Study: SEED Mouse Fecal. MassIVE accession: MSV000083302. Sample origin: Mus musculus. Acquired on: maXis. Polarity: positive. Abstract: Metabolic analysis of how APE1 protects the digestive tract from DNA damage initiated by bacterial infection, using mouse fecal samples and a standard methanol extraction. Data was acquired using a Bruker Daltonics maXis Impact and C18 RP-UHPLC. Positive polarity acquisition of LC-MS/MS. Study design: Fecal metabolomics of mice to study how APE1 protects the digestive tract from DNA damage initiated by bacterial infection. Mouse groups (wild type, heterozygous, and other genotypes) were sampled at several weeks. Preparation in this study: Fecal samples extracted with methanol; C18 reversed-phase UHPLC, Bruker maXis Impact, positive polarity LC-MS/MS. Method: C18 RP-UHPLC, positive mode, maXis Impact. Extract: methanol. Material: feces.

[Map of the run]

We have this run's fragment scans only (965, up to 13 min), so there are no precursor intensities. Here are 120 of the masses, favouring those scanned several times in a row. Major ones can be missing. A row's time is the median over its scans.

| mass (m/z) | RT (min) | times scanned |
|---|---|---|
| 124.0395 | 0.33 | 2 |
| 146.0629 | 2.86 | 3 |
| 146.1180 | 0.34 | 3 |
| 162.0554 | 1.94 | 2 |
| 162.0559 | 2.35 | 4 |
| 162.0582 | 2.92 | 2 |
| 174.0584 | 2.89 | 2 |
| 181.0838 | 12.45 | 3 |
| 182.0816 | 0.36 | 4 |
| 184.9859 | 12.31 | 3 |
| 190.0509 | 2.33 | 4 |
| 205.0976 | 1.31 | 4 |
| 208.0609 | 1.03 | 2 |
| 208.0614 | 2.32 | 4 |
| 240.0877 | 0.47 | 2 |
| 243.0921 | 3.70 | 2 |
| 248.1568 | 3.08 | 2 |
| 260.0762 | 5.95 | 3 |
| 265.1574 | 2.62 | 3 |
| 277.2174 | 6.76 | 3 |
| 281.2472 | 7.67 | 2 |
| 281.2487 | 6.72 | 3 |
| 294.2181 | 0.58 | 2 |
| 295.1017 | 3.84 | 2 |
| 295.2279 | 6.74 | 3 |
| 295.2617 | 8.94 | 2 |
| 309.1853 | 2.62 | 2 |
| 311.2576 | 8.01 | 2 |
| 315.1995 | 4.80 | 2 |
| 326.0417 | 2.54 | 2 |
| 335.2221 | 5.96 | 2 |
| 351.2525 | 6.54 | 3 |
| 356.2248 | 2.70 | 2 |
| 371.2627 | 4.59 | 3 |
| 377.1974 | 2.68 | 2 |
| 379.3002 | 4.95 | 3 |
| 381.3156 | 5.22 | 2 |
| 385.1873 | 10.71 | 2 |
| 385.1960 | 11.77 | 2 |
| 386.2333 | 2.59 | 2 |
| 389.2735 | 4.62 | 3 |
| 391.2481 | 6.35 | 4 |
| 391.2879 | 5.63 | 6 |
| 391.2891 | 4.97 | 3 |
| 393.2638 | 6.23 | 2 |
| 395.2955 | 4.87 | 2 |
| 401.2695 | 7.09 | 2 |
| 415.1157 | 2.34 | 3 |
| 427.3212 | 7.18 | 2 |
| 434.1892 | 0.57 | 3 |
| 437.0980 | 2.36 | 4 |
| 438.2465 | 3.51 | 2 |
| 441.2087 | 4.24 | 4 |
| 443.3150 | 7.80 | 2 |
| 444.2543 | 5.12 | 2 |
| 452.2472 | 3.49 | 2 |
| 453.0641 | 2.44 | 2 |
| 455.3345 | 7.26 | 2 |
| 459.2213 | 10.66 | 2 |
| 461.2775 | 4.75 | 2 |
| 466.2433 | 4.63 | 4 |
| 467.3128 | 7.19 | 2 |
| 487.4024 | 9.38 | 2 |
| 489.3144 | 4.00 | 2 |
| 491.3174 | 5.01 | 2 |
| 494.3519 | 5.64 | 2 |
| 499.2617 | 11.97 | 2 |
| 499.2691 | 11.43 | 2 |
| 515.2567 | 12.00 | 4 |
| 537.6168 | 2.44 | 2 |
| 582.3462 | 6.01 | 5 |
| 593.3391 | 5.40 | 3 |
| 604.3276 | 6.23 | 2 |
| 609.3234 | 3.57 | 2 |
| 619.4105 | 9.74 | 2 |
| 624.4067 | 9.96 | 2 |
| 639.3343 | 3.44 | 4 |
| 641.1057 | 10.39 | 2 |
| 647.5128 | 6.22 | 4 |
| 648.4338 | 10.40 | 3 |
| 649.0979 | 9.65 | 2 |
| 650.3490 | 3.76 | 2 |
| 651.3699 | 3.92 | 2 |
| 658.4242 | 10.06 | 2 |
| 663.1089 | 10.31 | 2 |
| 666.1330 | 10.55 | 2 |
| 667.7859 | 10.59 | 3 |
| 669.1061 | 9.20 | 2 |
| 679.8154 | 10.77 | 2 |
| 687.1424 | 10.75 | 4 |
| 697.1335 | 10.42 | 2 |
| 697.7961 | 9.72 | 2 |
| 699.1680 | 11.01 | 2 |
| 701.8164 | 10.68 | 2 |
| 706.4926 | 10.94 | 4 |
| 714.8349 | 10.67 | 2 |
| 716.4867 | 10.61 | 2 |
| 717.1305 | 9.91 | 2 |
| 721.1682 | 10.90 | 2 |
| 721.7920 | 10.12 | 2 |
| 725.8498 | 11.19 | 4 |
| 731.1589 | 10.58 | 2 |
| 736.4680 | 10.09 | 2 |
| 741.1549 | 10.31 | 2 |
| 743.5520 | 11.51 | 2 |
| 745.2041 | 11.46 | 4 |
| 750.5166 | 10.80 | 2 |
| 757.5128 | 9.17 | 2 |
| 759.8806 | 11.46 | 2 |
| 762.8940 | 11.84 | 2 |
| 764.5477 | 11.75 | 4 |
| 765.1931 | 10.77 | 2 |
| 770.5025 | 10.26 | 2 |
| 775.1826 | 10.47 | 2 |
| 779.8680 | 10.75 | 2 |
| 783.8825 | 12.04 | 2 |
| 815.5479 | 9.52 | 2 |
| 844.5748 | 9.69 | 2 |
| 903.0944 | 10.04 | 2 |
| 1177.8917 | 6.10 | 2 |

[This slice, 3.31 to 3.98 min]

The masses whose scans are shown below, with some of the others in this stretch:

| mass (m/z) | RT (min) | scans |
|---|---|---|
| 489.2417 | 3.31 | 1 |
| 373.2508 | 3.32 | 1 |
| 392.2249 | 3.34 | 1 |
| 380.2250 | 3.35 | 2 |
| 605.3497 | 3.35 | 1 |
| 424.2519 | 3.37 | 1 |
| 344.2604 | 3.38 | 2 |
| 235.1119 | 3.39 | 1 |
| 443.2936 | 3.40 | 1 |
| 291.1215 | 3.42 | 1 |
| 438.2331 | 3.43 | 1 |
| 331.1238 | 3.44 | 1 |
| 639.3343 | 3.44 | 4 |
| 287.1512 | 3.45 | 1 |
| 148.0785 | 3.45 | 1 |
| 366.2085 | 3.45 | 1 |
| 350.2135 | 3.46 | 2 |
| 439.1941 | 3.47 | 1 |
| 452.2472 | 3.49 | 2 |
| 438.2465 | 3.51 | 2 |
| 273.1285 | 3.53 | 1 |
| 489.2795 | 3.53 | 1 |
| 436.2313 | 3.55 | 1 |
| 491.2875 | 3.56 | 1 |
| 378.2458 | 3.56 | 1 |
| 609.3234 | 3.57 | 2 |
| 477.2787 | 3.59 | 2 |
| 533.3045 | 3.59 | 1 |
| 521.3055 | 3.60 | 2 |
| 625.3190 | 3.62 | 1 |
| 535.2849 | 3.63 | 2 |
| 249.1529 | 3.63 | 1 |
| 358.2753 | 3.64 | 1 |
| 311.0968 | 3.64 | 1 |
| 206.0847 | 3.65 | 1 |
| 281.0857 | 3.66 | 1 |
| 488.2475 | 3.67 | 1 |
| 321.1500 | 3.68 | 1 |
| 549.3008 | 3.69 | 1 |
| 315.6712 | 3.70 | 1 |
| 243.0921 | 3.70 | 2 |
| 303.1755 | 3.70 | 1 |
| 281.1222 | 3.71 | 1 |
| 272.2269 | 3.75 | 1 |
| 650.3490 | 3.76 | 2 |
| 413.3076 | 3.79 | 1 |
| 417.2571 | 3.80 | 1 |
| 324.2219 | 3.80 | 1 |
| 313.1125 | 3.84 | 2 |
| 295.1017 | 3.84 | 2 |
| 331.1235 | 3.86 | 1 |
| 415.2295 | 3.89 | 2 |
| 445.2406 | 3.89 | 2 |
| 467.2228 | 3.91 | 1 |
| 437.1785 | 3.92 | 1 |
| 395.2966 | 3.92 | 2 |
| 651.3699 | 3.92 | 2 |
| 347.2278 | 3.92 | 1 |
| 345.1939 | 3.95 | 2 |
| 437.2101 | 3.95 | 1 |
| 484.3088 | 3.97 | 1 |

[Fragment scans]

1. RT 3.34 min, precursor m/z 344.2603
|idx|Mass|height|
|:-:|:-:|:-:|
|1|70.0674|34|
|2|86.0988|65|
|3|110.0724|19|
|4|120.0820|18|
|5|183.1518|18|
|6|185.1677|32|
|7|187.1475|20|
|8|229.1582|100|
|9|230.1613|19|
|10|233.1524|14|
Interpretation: Best ion formula, uncertain: C22H34NO2+.
Assigned peaks:
70.0674 C4H8N+
86.0988 C5H12N+
120.0820 C8H10N+
187.1475 C14H19+
229.1582 C16H21O+
233.1524 C15H21O2+

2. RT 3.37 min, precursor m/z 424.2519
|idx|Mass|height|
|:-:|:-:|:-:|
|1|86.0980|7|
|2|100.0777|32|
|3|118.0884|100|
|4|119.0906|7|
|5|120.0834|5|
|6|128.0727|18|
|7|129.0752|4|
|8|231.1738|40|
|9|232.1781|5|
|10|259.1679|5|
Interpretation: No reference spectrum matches. No formula scored well. Low-mass fragments fit 118.0884 C5H12NO2+, 86.0980 C5H12N+.

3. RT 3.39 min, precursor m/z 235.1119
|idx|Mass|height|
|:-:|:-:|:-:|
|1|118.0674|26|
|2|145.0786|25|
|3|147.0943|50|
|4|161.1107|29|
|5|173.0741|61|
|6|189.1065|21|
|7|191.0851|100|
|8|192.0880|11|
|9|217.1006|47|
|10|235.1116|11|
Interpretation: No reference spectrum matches. Candidate ion formulas, none certain: C9H19N2O3S+, score 0.67. The first would be C9H18N2O3S as [M+H]+. If C9H19N2O3S+: assigned ions: 217.1006 C9H17N2O2S+, 191.0851 C7H15N2O2S+, 189.1065 C8H17N2OS+, 173.0741 C7H13N2OS+, 161.1107 C7H17N2S+. Mass differences fit H2O to 217.1006, CH2O2 to 189.1065, C2H2O3 to 161.1107.

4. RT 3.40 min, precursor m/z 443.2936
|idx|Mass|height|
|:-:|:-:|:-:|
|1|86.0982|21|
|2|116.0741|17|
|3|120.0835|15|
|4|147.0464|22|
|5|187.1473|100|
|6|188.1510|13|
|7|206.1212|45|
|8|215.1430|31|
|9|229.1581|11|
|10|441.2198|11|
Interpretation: Likely formula C21H38N4O6 ([M+H]+, ion C21H39N4O6+).
Assigned peaks:
86.0982 C5H12N+
147.0464 C9H7O2+
206.1212 C12H16NO2+

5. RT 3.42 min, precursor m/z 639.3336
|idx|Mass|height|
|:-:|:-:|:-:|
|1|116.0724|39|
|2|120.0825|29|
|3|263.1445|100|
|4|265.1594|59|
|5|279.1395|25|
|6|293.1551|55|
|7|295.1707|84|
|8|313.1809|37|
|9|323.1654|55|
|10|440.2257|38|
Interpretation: Best ion formula, uncertain: C30H47N4O11+. A better scan would help confirm this.
Assigned peaks:
116.0724 C5H10NO2+
120.0825 C8H10N+
263.1445 C19H19O+
279.1395 C19H19O2+
293.1551 C20H21O2+
295.1707 C20H23O2+

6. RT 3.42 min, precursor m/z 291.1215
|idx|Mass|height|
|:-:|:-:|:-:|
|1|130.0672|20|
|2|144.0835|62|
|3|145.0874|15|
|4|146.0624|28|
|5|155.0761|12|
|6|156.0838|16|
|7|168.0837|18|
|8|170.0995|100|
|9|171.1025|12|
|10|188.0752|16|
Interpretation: Likely formula C15H18N2O2S ([M+H]+, ion C15H19N2O2S+).
Assigned peaks:
130.0672 C9H8N+
156.0838 C8H14NS+
188.0752 C8H14NO2S+
Candidates for C15H18N2O2S [M+H]+, with the chance of each:
CSCCC1NC(C(=O)O)Cc2c1[nH]c1ccccc21 (in silico) 18%
not listed 82%

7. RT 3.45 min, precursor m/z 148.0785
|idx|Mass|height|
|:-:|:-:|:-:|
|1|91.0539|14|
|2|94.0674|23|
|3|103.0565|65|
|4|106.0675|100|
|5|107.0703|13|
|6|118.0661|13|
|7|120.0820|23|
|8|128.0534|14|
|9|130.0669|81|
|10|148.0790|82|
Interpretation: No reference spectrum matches. No formula scored well. Mass differences fit C2H2O to 106.0675, CH3NO to 103.0565. Low-mass fragments fit 94.0674 C6H8N+.

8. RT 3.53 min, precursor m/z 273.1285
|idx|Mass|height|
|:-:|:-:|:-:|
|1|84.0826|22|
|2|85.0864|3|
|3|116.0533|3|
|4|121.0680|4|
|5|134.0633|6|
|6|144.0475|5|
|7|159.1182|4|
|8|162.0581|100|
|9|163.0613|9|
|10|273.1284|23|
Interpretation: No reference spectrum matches. Candidate ion formulas, none certain: C12H21N2O3S+, score 0.19. Low-mass fragments fit 84.0826 C5H10N+. Often a marker: 84.0826 (lysine or pipecolate immonium); isomers are possible.

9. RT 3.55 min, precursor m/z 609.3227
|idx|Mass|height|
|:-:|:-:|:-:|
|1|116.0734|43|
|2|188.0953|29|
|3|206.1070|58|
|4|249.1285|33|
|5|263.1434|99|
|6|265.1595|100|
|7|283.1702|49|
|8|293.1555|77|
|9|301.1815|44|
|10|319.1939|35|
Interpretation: Likely formula C29H44N4O10 ([M+H]+, ion C29H45N4O10+). Class: Carboxylic acids and derivatives.
Assigned peaks:
249.1285 C18H17O+
293.1555 C20H21O2+
301.1815 C19H25O3+

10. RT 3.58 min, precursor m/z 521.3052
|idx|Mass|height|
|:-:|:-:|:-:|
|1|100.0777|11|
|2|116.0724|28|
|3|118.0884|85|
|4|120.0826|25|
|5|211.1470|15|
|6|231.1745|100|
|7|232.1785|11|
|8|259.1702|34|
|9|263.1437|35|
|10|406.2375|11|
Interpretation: Best ion formula, uncertain: C26H41N4O7+.
Assigned peaks:
100.0777 C5H10NO+
116.0724 C5H10NO2+
118.0884 C5H12NO2+
120.0826 C8H10N+
259.1702 C17H23O2+
406.2375 C21H32N3O5+

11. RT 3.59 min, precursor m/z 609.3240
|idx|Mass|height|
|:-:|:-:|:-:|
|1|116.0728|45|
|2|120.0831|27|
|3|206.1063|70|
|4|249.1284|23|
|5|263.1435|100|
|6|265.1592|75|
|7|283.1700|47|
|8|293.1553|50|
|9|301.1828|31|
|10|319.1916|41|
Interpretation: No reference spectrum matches. No formula scored well. Low-mass fragments fit 116.0728 C5H10NO2+.

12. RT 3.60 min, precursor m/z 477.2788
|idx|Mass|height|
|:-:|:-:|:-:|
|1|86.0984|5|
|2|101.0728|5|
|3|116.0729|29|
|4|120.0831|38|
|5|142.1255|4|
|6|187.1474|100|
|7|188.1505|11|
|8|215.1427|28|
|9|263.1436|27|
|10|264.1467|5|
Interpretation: Best ion formula, uncertain: C24H37N4O6+. A better scan would help confirm this.
Assigned peaks:
86.0984 C5H12N+
101.0728 C4H9N2O+
116.0729 C5H10NO2+
120.0831 C8H10N+
263.1436 C14H19N2O3+
Candidates for C24H36N4O6 [M+H]+, with the chance of each:
CC(C)CC(NC(=O)C(N)C(C)O)C(=O)NC(Cc1ccccc1)C(=O)N1CCCC1C(=O)O (in silico) 6%
CCC(C)C(NC(=O)C(N)C(C)O)C(=O)NC(Cc1ccccc1)C(=O)N1CCCC1C(=O)O (in silico) 5%
not listed 89%

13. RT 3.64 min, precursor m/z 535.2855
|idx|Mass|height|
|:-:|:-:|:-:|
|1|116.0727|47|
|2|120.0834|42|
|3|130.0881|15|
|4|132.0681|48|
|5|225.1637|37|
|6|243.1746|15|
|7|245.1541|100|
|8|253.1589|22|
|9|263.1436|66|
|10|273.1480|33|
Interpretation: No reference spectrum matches. Candidate ion formulas, none certain: C28H43N2O6S+, score 0.15. Low-mass fragments fit 116.0727 C5H10NO2+.

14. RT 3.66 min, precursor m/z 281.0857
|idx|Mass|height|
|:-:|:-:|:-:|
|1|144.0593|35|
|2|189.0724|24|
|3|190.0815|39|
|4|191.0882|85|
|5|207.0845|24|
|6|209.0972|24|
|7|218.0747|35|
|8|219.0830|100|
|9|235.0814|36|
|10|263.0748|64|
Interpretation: Likely formula C17H12O4 ([M+H]+, ion C17H13O4+).
Assigned peaks:
189.0724 C15H9+ loss of C2H4O4
191.0882 C15H11+ loss of C2H2O4
209.0972 C15H13O+ loss of C2O3
219.0830 C16H11O+ loss of CH2O3
263.0748 C17H11O3+ loss of H2O

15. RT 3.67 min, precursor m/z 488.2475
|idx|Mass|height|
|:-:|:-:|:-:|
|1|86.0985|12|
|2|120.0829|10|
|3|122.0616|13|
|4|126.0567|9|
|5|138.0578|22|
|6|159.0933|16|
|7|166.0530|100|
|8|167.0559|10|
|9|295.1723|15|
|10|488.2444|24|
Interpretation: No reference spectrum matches. No formula scored well. Low-mass fragments fit 86.0985 C5H12N+.

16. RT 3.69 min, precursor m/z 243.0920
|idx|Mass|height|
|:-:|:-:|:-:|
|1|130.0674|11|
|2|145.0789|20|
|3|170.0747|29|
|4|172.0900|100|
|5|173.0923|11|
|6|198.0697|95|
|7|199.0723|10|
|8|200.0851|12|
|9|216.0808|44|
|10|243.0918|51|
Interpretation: Likely lumichrome, Cc1cc2nc3[nH]c(=O)[nH]c(=O)c3nc2cc1C (C12H10N4O2, [M+H]+).
Assigned peaks:
130.0674 C9H8N+
172.0900 C10H10N3+ loss of C2HNO2
198.0697 C11H8N3O+ loss of CH3NO
200.0851 C11H10N3O+ loss of HNCO
243.0918 precursor
Candidates for C12H10N4O2 [M+H]+, with the chance of each:
lumichrome, Cc1cc2nc3[nH]c(=O)[nH]c(=O)c3nc2cc1C 89%
not listed 11%

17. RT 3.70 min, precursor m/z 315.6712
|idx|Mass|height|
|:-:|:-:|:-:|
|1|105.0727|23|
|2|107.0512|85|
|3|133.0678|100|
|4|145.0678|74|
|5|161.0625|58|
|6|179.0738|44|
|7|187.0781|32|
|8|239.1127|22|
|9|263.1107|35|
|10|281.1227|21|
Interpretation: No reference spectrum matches. No formula scored well.

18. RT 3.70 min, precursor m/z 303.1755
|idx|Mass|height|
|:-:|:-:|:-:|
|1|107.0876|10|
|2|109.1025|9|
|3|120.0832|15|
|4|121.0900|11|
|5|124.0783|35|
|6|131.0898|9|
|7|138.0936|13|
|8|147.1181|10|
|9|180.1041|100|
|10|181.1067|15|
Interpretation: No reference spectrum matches. Candidate ion formulas, none certain: C14H27N2O3S+, score 0.42. Low-mass fragments fit 124.0783 C7H10NO+, 109.1025 C8H13+, 107.0876 C8H11+.

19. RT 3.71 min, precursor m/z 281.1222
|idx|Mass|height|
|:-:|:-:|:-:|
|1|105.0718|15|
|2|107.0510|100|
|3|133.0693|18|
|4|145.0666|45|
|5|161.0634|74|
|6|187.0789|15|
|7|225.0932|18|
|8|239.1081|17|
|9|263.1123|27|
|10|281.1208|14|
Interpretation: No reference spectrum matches. Candidate ion formulas, none certain: C15H21O3S+, score 0.82. If C15H21O3S+: assigned product ions: 263.1123 C15H19O2S+, 225.0932 C12H17O2S+, 187.0789 C9H15O2S+, 161.0634 C7H13O2S+, 145.0666 C10H9O+, 133.0693 C6H13OS+, 107.0510 C7H7O+, 105.0718 C8H9+. Mass differences fit H2O to 263.1123.

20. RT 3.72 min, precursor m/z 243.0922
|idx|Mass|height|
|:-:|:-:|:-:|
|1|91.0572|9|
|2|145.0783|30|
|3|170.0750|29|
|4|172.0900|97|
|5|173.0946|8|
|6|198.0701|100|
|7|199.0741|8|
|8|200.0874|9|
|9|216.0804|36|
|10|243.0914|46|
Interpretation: Likely lumichrome, Cc1cc2nc3[nH]c(=O)[nH]c(=O)c3nc2cc1C (C12H10N4O2, [M+H]+).
Assigned peaks:
145.0783 C9H9N2+ loss of C3H2N2O2
172.0900 C10H10N3+ loss of C2HNO2
216.0804 C11H10N3O2+ loss of HCN
243.0914 precursor
Candidates for C12H10N4O2 [M+H]+, with the chance of each:
lumichrome, Cc1cc2nc3[nH]c(=O)[nH]c(=O)c3nc2cc1C 87%
not listed 13%

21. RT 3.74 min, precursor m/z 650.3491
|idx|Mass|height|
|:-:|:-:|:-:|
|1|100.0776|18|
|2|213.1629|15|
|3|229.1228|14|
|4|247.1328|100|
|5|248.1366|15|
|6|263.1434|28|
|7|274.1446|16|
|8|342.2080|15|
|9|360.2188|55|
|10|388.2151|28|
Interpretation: Best ion formula, uncertain: C31H48N5O10+. A better scan would help confirm this.
Assigned peaks:
100.0776 C5H10NO+
229.1228 C15H17O2+
388.2151 C22H30NO5+

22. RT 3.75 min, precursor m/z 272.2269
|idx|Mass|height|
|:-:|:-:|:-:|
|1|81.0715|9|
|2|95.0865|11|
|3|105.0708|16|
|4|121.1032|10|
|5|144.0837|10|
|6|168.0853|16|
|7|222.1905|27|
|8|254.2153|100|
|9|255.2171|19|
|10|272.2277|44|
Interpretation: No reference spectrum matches. No formula scored well. Mass differences fit H2O to 254.2153. Low-mass fragments fit 81.0715 C6H9+.

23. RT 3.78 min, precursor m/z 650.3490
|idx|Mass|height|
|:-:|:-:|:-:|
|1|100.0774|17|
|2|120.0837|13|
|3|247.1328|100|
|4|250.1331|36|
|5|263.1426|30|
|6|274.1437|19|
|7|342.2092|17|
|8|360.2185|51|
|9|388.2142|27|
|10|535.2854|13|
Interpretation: Best ion formula, uncertain: C31H48N5O10+. A better scan would help confirm this.
Assigned peaks:
100.0774 C5H10NO+
342.2092 C21H28NO3+
535.2854 C26H39N4O8+

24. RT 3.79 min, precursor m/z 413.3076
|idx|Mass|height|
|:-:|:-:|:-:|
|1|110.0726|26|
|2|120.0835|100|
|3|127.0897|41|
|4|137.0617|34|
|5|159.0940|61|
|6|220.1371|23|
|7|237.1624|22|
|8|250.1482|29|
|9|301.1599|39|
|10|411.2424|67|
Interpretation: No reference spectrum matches. No formula scored well.

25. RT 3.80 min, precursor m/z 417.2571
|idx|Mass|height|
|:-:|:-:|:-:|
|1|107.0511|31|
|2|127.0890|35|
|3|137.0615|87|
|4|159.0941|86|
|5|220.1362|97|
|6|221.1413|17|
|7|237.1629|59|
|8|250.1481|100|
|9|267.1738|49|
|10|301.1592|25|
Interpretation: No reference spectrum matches. No formula scored well. Low-mass fragments fit 127.0890 C6H11N2O+.

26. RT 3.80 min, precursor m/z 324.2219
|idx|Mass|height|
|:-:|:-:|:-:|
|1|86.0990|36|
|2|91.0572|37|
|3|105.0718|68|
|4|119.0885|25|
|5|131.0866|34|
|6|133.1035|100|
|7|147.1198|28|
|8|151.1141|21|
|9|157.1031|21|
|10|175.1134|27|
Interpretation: [M+H]+ of C18H29NO4; a weak lead is JA-L-Ile, CCC=CCC1C(=O)CCC1CC(=O)NC(C(=O)O)C(C)CC or something close to it.
Assigned peaks:
105.0718 C8H9+
131.0866 C10H11+
133.1035 C10H13+
151.1141 C10H15O+
157.1031 C12H13+
175.1134 C12H15O+

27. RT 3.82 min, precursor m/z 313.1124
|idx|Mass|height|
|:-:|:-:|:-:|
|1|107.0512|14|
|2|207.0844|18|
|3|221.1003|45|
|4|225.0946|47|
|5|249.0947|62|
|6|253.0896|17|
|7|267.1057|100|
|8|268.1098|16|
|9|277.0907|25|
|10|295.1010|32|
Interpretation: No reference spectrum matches. No formula scored well. Mass differences fit H2O to 295.1010, 2 H2O to 277.0907, CH2O2 to 267.1057, CH2O2 + H2O to 249.0947.

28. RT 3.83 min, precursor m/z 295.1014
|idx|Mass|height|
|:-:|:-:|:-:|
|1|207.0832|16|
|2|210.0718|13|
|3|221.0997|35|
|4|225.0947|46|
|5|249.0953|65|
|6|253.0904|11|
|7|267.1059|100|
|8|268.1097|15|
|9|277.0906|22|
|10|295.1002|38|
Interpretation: The ion is C18H15O4+.
Assigned peaks:
207.0832 C15H11O+ loss of C3H4O3
221.0997 C16H13O+ loss of C2H2O3
225.0947 C15H13O2+ loss of C3H2O2
249.0953 C17H13O2+ loss of CH2O2
253.0904 C16H13O3+ loss of C2H2O
267.1059 C17H15O3+ loss of CO
277.0906 C18H13O3+ loss of H2O
295.1002 precursor

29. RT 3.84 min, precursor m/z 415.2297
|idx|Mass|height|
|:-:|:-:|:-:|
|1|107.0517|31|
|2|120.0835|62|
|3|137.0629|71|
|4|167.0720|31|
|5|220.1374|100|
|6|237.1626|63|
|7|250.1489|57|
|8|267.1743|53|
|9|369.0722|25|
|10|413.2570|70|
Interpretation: Best ion formula, uncertain: C23H31N2O5+. A better scan would help confirm this. Some main peaks are unassigned, so the spectrum may be mixed.

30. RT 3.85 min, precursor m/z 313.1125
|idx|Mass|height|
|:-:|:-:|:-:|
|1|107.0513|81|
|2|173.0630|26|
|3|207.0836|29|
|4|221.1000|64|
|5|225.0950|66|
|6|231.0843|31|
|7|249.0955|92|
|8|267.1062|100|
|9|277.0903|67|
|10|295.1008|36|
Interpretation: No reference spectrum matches. Candidate ion formulas, none certain: C15H21O5S+, score 0.33. Mass differences fit H2O to 295.1008, 2 H2O to 277.0903, CH2O2 to 267.1062, CH2O2 + H2O to 249.0955.

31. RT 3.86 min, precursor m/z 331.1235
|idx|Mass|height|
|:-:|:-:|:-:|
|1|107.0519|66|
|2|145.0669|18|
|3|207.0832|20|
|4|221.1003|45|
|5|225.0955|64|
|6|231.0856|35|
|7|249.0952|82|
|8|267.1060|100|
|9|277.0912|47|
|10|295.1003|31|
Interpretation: Likely formula C18H18O6 ([M+H]+, ion C18H19O6+).
Assigned peaks:
145.0669 C10H9O+
207.0832 C15H11O+
231.0856 C10H15O6+
249.0952 C17H13O2+
267.1060 C17H15O3+ loss of CH2O2 + H2O
295.1003 C18H15O4+ loss of 2 H2O

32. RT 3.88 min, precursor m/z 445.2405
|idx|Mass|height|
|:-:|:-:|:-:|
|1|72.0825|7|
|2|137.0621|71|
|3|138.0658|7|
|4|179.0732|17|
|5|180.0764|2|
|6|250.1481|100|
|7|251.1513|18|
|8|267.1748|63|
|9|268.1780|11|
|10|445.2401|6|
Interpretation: Tentatively JBIR-94, COc1cc(CCC(=O)NCCCCNC(=O)CCc2ccc(O)c(OC)c2)ccc1O (C24H32N2O6, [M+H]+).
Assigned peaks:
72.0825 C4H10N+
137.0621 C8H9O2+
179.0732 C10H11O3+
445.2401 precursor
Candidates for C24H32N2O6 [M+H]+, with the chance of each:
JBIR-94, COc1cc(CCC(=O)NCCCCNC(=O)CCc2ccc(O)c(OC)c2)ccc1O 69%
not listed 31%

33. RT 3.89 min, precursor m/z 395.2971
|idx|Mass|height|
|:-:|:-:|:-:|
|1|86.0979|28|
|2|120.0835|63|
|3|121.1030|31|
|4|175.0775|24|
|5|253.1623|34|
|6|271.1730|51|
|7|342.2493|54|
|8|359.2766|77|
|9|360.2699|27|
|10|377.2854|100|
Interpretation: Likely formula C22H38N2O4 ([M+H]+, ion C22H39N2O4+).

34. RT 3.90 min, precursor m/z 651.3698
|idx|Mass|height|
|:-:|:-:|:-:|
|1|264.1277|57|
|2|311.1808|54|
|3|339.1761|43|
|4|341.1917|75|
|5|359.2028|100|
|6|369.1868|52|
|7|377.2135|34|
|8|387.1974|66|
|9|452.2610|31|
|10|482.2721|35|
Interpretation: Likely formula C32H50N4O10 ([M+H]+, ion C32H51N4O10+). A better scan would help confirm this.
Assigned peaks:
377.2135 C20H29N2O5+
452.2610 C19H38N3O9+
Candidates for C32H50N4O10 [M+H]+, with the chance of each:
CC(C)CC(NC(=O)C(Cc1ccccc1)NCC(=O)C(O)C(O)C(O)CO)C(=O)NC(CC(C)C)C(=O)N1CCCC1C(=O)O (in silico) 13%
not listed 87%

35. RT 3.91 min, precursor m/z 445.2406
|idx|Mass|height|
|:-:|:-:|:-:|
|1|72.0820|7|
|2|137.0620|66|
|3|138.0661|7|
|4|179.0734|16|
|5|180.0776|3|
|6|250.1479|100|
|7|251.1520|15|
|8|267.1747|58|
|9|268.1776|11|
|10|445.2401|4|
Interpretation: Tentatively JBIR-94, COc1cc(CCC(=O)NCCCCNC(=O)CCc2ccc(O)c(OC)c2)ccc1O (C24H32N2O6, [M+H]+).
Assigned peaks:
72.0820 C4H10N+
137.0620 C8H9O2+
445.2401 precursor
Candidates for C24H32N2O6 [M+H]+, with the chance of each:
JBIR-94, COc1cc(CCC(=O)NCCCCNC(=O)CCc2ccc(O)c(OC)c2)ccc1O 69%
not listed 31%

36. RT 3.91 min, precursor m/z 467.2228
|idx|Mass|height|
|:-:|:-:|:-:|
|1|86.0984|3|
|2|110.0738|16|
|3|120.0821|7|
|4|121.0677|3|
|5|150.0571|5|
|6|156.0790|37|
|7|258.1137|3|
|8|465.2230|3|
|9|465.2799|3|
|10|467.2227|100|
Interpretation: Comes out with scan 32, and the two masses fit one molecule, C24H32N2O6, as [M+H]+ there and [M+Na]+ here. Tentatively JBIR-94, COc1cc(CCC(=O)NCCCCNC(=O)CCc2ccc(O)c(OC)c2)ccc1O (C24H32N2O6, [M+Na]+). This ion alone may not settle the call.
Assigned peaks:
86.0984 C5H12N+
120.0821 C8H10N+
150.0571 C8H8NO2+
156.0790 C9H11NNa+
467.2227 precursor

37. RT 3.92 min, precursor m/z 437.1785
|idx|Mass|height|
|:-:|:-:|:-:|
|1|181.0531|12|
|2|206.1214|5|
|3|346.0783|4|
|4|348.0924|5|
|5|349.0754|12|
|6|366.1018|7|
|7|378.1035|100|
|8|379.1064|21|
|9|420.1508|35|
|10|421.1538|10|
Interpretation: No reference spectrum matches. Candidate ion formulas, none certain: C24H26ClN4O2+, score 0.11. Mass differences fit NH3 to 420.1508, C3H9N to 378.1035.

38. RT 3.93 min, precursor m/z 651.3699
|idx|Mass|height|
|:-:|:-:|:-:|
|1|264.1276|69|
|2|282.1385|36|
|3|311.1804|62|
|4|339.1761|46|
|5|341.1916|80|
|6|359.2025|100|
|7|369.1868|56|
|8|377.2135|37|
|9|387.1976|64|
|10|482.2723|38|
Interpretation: Likely formula C32H50N4O10 ([M+H]+, ion C32H51N4O10+). A better scan would help confirm this.
Assigned peaks:
377.2135 C20H29N2O5+
Candidates for C32H50N4O10 [M+H]+, with the chance of each:
CC(C)CC(NC(=O)C(Cc1ccccc1)NCC(=O)C(O)C(O)C(O)CO)C(=O)NC(CC(C)C)C(=O)N1CCCC1C(=O)O (in silico) 13%
not listed 87%

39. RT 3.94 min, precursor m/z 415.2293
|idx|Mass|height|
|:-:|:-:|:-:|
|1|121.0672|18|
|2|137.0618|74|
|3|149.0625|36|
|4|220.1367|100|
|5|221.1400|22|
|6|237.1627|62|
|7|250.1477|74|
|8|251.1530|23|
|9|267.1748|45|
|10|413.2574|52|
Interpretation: Likely formula C23H30N2O5 ([M+H]+, ion C23H31N2O5+). A better scan would help confirm this.
Assigned peaks:
121.0672 C8H9O+
137.0618 C8H9O2+
149.0625 C9H9O2+
220.1367 C13H18NO2+
Candidates for C23H30N2O5 [M+H]+, with the chance of each:
COc1cc(CCC(=O)NCCCCNC(=O)CCc2ccc(O)cc2)ccc1O (in silico) 15%
not listed 85%

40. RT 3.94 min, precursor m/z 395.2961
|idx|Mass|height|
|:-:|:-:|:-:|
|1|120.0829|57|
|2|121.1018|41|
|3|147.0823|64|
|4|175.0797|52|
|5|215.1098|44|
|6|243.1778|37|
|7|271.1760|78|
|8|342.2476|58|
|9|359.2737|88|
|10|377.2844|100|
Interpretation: Best ion formula, uncertain: C27H39O2+.
Assigned peaks:
121.1018 C9H13+
147.0823 C10H11O+
215.1098 C14H15O2+
243.1778 C17H23O+
359.2737 C27H35+ loss of 2 H2O
377.2844 C27H37O+ loss of H2O
Candidates, with the chance of each:
Calcipotriol, C=C1C(=CC=C2CCCC3(C)C2CCC3C(C)C=CC(O)C2CC2)CC(O)CC1O as [M+H-H2O]+ 35%
Cc1ccc(C(=O)C2CCC3C4CCC5CC(C)(O)CCC5C4CCC23C)cc1 as [M+H]+ 4%
C=C1CCC(O)CC1=CC=C1CCCC2(C)C(C(C)CC#CC(C)(C)O)=CCC12 as [M+H]+ 4%
not listed 57%

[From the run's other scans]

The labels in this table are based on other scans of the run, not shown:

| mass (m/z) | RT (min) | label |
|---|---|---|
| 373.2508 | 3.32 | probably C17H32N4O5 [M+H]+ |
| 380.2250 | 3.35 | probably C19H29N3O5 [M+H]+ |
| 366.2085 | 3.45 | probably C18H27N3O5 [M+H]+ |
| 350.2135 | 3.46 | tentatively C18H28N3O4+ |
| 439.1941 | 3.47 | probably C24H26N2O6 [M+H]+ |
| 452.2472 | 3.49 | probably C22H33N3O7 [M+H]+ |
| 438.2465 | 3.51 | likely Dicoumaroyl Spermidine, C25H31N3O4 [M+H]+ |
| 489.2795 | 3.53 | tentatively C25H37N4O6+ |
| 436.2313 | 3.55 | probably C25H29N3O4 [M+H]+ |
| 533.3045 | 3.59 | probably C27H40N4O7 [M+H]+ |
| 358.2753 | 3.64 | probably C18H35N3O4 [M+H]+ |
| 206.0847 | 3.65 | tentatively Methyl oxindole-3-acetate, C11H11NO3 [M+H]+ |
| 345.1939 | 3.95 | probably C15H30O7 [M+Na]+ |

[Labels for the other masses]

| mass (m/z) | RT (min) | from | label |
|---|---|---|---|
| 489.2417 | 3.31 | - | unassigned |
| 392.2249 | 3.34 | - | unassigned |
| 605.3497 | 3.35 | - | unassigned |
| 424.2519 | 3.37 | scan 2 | unassigned |
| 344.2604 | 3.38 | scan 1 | tentatively C22H34NO2+ |
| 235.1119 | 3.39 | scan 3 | unassigned |
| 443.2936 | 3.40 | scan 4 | probably C21H38N4O6 [M+H]+ |
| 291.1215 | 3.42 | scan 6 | probably C15H18N2O2S [M+H]+ |
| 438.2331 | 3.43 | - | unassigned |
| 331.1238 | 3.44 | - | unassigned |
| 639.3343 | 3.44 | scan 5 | tentatively C30H47N4O11+ |
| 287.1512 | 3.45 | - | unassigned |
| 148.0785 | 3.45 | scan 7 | unassigned |
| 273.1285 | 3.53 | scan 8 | unassigned |
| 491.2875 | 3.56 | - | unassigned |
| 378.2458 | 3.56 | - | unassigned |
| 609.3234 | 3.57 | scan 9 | probably C29H44N4O10 [M+H]+ |
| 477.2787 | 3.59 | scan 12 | tentatively C24H37N4O6+ |
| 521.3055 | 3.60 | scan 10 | tentatively C26H41N4O7+ |
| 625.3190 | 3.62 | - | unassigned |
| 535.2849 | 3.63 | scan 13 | unassigned |
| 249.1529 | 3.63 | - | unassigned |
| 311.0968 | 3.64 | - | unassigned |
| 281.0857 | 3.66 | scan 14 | probably C17H12O4 [M+H]+ |
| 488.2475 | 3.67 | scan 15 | unassigned |
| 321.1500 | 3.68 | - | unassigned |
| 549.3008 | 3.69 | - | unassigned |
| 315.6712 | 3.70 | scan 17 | unassigned |
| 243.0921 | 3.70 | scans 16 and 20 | likely lumichrome, C12H10N4O2 [M+H]+ |
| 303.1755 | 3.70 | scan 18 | unassigned |
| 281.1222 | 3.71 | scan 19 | unassigned |
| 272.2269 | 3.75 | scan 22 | unassigned |
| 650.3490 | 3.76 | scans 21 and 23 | tentatively C31H48N5O10+ |
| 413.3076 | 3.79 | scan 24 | unassigned |
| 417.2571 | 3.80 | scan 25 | unassigned |
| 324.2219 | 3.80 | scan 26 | tentatively JA-L-Ile or an isomer, C18H29NO4 [M+H]+ |
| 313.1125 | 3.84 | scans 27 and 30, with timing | probably [M+H-H2O]+ of the molecule that gives 331.1235 (C18H18O6) |
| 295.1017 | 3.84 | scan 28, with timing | probably [M+H-2H2O]+ of the molecule that gives 331.1235 (C18H18O6) |
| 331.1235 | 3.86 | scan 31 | probably C18H18O6 [M+H]+ |
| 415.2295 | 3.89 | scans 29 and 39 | probably C23H30N2O5 [M+H]+ |
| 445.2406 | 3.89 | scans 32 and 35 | tentatively JBIR-94, C24H32N2O6 [M+H]+ |
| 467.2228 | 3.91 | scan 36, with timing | probably [M+Na]+ of the molecule that gives 445.2406 (tentatively JBIR-94) |
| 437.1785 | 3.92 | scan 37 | unassigned |
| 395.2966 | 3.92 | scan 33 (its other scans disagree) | probably C22H38N2O4 [M+H]+ |
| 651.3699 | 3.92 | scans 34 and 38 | probably C32H50N4O10 [M+H]+ |
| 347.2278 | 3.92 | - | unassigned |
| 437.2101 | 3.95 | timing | probably [M+Na]+ of the molecule that gives 415.2295 (C23H30N2O5) |
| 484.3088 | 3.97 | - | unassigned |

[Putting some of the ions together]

- At 3.86 min, 3 masses probably come from one molecule, C18H18O6: 331.1235 [M+H]+, 313.1125 [M+H-H2O]+ and 295.1017 [M+H-2H2O]+.
- At 3.89 min, 2 masses probably come from one molecule, C23H30N2O5: 415.2295 [M+H]+ and 437.2101 [M+Na]+.
- At 3.89 min, 2 masses probably come from one molecule, tentatively JBIR-94 (C24H32N2O6): 445.2406 [M+H]+ and 467.2228 [M+Na]+.